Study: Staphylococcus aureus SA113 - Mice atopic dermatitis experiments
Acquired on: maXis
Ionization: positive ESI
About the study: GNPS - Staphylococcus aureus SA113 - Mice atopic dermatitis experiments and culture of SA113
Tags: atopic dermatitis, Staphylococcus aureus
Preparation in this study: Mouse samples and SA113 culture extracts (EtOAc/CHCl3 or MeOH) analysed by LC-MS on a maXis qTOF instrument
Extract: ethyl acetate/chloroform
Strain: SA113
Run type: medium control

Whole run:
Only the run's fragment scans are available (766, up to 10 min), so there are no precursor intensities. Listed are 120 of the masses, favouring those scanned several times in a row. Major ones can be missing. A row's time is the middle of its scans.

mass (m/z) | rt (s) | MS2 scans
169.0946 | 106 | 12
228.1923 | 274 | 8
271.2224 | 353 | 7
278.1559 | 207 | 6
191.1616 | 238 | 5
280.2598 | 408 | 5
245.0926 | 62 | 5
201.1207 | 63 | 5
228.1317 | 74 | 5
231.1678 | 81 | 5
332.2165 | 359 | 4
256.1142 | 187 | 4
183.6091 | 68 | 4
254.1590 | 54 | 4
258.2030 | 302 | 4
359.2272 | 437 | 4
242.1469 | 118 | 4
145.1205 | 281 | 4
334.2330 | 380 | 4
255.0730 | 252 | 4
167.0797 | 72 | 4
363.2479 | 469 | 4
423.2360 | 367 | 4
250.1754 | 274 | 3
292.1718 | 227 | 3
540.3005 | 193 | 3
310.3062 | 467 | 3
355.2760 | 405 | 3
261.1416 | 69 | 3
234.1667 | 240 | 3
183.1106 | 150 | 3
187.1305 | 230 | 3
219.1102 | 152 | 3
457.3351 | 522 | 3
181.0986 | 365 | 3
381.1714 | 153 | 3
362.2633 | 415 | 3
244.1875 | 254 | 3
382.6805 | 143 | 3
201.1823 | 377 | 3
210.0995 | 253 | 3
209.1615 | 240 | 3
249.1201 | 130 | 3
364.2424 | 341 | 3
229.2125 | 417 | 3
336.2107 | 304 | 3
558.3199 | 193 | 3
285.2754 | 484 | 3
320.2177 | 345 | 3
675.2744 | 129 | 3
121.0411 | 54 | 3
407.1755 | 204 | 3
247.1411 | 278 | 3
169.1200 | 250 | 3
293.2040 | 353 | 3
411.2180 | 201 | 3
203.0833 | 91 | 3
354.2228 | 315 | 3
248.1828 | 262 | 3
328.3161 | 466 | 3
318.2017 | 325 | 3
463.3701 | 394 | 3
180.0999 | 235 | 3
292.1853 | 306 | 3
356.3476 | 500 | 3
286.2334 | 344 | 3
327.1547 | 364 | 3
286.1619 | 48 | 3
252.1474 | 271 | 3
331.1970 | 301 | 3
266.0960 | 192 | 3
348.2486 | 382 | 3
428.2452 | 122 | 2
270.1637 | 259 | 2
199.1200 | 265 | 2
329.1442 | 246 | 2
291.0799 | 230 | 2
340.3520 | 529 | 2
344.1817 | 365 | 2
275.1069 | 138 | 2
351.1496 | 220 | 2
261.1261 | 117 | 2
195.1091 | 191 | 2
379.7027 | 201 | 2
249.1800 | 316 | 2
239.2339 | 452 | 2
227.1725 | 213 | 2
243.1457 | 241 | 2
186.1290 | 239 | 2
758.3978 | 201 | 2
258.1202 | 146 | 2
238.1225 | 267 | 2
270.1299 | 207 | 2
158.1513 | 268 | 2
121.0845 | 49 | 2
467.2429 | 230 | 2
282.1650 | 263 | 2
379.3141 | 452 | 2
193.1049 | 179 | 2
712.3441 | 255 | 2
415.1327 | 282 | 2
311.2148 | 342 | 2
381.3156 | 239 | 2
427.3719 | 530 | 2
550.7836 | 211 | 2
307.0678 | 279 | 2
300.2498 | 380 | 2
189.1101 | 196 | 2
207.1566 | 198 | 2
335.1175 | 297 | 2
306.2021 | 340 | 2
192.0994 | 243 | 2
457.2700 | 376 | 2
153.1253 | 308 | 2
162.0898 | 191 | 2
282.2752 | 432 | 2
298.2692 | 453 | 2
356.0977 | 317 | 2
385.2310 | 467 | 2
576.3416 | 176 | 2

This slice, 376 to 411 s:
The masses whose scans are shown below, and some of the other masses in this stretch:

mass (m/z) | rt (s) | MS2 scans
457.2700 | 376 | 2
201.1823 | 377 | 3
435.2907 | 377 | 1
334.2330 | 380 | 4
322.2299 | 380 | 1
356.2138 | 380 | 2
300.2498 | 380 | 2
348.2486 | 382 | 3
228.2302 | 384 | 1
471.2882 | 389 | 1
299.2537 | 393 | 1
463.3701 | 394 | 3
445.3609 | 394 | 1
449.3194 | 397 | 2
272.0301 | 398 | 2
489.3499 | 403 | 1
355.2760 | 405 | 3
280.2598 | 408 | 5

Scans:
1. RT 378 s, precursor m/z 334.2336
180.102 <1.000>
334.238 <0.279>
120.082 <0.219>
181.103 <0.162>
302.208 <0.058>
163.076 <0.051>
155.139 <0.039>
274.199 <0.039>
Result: Ion C20H32NO3+, likely [M+H]+ of C20H31NO3; structure open. Estimated probability 0.97.
Peaks:
- 120.082 = C8H10N+
- 163.076 = C10H11O2+ (C10H21NO lost)
- 180.102 = C10H14NO2+ (C10H18O lost)
- 334.238 = C20H32NO3+ precursor
Possible structures for C20H31NO3 [M+H]+ (probability):
- CCCCCCCCCC(=O)NC(Cc1ccccc1)C(=O)OC (in silico): 19%
- none of these: 81%

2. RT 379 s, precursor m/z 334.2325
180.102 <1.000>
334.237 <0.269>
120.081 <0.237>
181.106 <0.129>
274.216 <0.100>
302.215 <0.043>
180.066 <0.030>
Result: Ion C20H32NO3+, likely [M+H]+ of C20H31NO3; structure open. Estimated probability 0.99.
Peaks:
- 120.081 = C8H10N+
- 180.102 = C10H14NO2+ (C10H18O lost)
- 274.216 = C18H28NO+ (C2H4O2 lost)
- 302.215 = C19H28NO2+ (CH4O lost)
- 334.237 = C20H32NO3+ precursor
Possible structures for C20H31NO3 [M+H]+ (probability):
- CCCCCCCCCC(=O)NC(Cc1ccccc1)C(=O)OC (in silico): 19%
- none of these: 81%

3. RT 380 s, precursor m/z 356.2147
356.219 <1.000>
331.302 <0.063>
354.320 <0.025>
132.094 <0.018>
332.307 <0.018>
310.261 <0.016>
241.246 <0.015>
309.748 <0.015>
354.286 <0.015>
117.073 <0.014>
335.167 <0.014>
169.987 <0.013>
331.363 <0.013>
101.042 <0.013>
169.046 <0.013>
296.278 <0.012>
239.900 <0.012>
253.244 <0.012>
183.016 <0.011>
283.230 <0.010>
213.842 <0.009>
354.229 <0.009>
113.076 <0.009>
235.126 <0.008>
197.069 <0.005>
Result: Elutes with scan 1, and together they fit one molecule, C20H31NO3, as [M+H]+ there and [M+Na]+ here. The ion is then C20H31NNaO3+.

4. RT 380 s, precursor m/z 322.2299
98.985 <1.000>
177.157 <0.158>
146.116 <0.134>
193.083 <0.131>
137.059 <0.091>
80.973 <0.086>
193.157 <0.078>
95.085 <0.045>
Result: Best ion formula, uncertain: C17H33NNaO3+. This ion alone may not settle the call. Estimated probability 0.77.
Peaks:
- 95.085 = C7H11+
- 193.083 = C9H14NaO3+ (C8H19N lost)
- 193.157 = C11H22NaO+ (C6H11NO2 lost)

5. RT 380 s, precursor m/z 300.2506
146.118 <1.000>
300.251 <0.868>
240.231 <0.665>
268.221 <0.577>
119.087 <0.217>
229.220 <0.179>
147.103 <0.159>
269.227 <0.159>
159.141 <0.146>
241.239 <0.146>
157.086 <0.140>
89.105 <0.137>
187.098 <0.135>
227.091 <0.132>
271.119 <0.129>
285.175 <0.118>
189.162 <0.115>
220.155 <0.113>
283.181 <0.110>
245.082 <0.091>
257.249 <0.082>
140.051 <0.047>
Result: Best ion formula, uncertain: C17H34NO3+. Estimated probability 0.79.
Peaks:
- 119.087 = C9H11+
- 146.118 = C7H16NO2+ (C10H18O lost)
- 147.103 = C7H15O3+ (C10H19N lost)
- 157.086 = C8H13O3+ (C9H21N lost)
- 240.231 = C15H30NO+ (C2H4O2 lost)
- 257.249 = C16H33O2+ (HNCO lost)
- 300.251 = C17H34NO3+ precursor

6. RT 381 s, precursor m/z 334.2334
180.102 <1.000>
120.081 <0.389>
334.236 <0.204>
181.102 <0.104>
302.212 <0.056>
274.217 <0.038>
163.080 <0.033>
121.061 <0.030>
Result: Ion C20H32NO3+, likely [M+H]+ of C20H31NO3; structure open. Estimated probability 0.99. Class: Carboxylic acids and derivatives.
Peaks:
- 120.081 = C8H10N+
- 180.102 = C10H14NO2+ (C10H18O lost)
- 181.102 = C14H13+
- 302.212 = C19H28NO2+ (CH4O lost)
- 334.236 = C20H32NO3+ precursor
Possible structures for C20H31NO3 [M+H]+ (probability):
- CCCCCCCCCC(=O)NC(Cc1ccccc1)C(=O)OC (in silico): 19%
- none of these: 81%

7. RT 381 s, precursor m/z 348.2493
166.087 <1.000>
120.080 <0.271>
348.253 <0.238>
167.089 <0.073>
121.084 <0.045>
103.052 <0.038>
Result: Best ion formula, uncertain: C21H34NO3+. This scan alone may not settle the call. Estimated probability 0.78.
Peaks:
- 120.080 = C8H10N+
- 166.087 = C9H12NO2+ (C12H22O lost)
- 348.253 = C21H34NO3+ precursor

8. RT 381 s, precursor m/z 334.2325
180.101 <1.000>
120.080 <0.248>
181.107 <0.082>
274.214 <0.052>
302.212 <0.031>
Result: Ion C20H32NO3+, likely [M+H]+ of C20H31NO3; structure open. Estimated probability 0.99.
Peaks:
- 120.080 = C8H10N+
- 180.101 = C10H14NO2+ (C10H18O lost)
Possible structures for C20H31NO3 [M+H]+ (probability):
- CCCCCCCCCC(=O)NC(Cc1ccccc1)C(=O)OC (in silico): 19%
- none of these: 81%

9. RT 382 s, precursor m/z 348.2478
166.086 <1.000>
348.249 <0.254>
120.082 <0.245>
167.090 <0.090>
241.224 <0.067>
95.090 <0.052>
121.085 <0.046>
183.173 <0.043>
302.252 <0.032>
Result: Best ion formula, uncertain: C21H34NO3+. This scan alone may not settle the call. Estimated probability 0.77.
Peaks:
- 120.082 = C8H10N+
- 166.086 = C9H12NO2+ (C12H22O lost)
- 183.173 = C12H23O+ (C9H11NO2 lost)

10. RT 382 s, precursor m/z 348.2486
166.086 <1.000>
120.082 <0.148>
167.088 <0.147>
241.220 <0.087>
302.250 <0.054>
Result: Composition C21H34NO3+; not identified further. Estimated probability 1.00.
Peaks:
- 120.082 = C8H10N+
- 166.086 = C9H12NO2+ (C12H22O lost)
- 302.250 = C20H32NO+ (CH2O2 lost)

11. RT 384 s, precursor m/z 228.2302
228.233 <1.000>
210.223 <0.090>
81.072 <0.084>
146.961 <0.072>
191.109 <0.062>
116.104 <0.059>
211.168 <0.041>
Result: Best ion formula, uncertain: C14H30NO+.

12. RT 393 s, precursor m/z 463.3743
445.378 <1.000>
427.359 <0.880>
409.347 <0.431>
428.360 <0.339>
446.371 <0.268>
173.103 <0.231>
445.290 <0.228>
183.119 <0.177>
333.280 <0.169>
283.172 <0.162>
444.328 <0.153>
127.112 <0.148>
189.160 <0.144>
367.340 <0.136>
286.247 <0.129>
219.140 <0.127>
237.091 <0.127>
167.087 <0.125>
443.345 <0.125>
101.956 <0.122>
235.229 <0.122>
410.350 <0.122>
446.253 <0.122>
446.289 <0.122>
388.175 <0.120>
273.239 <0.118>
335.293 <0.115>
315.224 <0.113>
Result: Best ion formula, uncertain: C29H51O4+. Some main peaks are unassigned, so the spectrum may be mixed.

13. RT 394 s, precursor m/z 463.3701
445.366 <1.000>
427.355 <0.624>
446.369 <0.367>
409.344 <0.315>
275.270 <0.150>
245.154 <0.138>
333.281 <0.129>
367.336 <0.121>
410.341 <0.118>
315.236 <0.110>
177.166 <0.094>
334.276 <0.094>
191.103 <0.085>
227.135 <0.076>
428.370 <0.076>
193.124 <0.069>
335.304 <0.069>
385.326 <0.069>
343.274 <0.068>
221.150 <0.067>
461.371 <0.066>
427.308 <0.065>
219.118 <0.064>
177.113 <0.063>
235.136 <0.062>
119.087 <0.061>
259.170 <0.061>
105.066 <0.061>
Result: Neutral losses: H2O to 445.366, 2 H2O to 427.355, 3 H2O to 409.344. Fragments with one fitting formula: 119.087 C9H11+.

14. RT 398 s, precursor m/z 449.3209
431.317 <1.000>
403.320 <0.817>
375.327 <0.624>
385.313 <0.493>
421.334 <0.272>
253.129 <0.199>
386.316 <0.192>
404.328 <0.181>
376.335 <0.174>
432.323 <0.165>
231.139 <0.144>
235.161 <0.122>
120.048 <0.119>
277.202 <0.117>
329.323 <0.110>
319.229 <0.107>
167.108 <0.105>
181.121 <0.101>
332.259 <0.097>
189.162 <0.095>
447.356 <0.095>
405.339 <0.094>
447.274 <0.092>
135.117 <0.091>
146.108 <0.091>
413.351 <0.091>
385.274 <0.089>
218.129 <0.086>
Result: Best ion formula, uncertain: C27H45O5+. Estimated probability 0.58.
Peaks:
- 135.117 = C10H15+
- 167.108 = C10H15O2+
- 181.121 = C11H17O2+
- 189.162 = C14H21+
- 231.139 = C15H19O2+
- 277.202 = C14H29O5+ (C13H16 lost)
- 319.229 = C20H31O3+ (C7H14O2 lost)
- 329.323 = C24H41+ (C3H4O5 lost)
- 375.327 = C25H43O2+ (C2H2O3 lost)
- 385.274 = C25H37O3+
- 385.313 = C26H41O2+ (CH2O2 + H2O lost)
- 403.320 = C26H43O3+ (CH2O2 lost)
- 405.339 = C26H45O3+ (CO2 lost)
- 421.334 = C26H45O4+ (CO lost)
- 431.317 = C27H43O4+ (H2O lost)

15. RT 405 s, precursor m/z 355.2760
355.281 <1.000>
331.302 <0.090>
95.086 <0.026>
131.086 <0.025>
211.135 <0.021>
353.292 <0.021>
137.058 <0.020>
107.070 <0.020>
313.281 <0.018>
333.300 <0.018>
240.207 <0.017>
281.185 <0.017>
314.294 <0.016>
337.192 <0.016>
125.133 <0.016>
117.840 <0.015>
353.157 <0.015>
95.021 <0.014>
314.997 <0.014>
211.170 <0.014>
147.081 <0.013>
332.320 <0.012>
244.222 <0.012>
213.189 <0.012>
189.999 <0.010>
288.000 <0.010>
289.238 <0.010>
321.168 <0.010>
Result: Best ion formula, uncertain: C19H40NaO4+. This ion alone may not settle the call.

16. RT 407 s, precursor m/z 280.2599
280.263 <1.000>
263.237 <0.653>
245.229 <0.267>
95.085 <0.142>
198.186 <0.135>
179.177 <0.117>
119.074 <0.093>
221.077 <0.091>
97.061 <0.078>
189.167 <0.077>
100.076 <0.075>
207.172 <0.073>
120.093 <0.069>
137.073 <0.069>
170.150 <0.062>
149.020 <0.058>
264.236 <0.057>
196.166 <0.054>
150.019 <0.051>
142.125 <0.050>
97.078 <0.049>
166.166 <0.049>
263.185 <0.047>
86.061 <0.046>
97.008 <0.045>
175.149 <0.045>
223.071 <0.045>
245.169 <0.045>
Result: Best ion formula, uncertain: C18H34NO+. Estimated probability 0.68.
Peaks:
- 86.061 = C4H8NO+ (C14H26 lost)
- 95.085 = C7H11+ (C11H23NO lost)
- 100.076 = C5H10NO+ (C13H24 lost)
- 198.186 = C12H24NO+ (C6H10 lost)
- 245.229 = C18H29+ (H2O + NH3 lost)
- 263.237 = C18H31O+ (NH3 lost)
- 280.263 = C18H34NO+ precursor

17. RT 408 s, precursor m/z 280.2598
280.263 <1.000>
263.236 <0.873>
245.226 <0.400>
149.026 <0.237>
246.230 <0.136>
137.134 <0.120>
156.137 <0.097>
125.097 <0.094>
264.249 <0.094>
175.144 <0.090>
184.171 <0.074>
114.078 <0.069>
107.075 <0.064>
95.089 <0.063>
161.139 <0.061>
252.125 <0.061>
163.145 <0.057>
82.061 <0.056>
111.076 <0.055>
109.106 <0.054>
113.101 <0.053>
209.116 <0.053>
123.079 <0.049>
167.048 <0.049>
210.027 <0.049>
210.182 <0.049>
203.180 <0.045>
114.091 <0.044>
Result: Best ion formula, uncertain: C18H34NO+. Estimated probability 0.56.
Peaks:
- 114.091 = C6H12NO+ (C12H22 lost)
- 123.079 = C8H11O+ (C10H23N lost)
- 125.097 = C8H13O+ (C10H21N lost)
- 137.134 = C10H17+ (C8H17NO lost)
- 184.171 = C11H22NO+ (C7H12 lost)
- 203.180 = C15H23+
- 245.226 = C18H29+ (H2O + NH3 lost)
- 263.236 = C18H31O+ (NH3 lost)
- 280.263 = C18H34NO+ precursor

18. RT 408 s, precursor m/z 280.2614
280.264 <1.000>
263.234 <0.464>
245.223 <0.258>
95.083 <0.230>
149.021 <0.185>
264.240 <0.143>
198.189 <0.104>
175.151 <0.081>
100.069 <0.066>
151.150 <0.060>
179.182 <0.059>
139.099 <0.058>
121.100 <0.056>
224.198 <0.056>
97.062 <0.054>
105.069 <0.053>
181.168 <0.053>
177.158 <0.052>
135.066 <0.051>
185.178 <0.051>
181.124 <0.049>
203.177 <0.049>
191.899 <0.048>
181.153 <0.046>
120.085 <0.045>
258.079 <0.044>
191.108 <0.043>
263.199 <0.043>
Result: Best ion formula, uncertain: C18H34NO+. This spectrum alone may not be enough to confirm it.

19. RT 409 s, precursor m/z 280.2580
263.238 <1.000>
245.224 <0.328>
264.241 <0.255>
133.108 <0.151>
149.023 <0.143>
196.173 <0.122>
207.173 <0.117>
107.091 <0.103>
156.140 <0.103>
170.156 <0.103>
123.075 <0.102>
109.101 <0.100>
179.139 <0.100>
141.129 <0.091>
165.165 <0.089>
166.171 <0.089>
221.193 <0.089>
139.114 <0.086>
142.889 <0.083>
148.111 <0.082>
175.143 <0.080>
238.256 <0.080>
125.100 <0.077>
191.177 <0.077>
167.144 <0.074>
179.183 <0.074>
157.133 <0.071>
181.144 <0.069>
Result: Neutral losses: H2O + NH3 to 245.224.

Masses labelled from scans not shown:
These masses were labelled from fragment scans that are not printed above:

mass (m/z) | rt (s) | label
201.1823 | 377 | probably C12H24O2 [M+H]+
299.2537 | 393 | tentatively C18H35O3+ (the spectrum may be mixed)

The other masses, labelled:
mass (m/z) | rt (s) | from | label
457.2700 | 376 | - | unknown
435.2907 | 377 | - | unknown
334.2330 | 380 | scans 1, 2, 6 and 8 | probably C20H31NO3 [M+H]+
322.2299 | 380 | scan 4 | tentatively C17H33NNaO3+
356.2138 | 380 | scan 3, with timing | probably [M+Na]+ of the molecule that gives 334.2330 (C20H31NO3)
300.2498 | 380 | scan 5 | tentatively C17H34NO3+
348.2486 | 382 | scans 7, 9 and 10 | tentatively C21H34NO3+
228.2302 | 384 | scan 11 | tentatively C14H30NO+
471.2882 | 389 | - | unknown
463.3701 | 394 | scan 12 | tentatively C29H51O4+ (the spectrum may be mixed)
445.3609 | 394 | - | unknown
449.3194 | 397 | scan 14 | tentatively C27H45O5+
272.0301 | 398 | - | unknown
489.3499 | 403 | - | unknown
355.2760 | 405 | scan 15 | tentatively C19H40NaO4+
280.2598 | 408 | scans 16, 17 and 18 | tentatively C18H34NO+

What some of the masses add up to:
- At 380 s, 2 masses probably come from one molecule, C20H31NO3: 334.2330 [M+H]+ and 356.2138 [M+Na]+.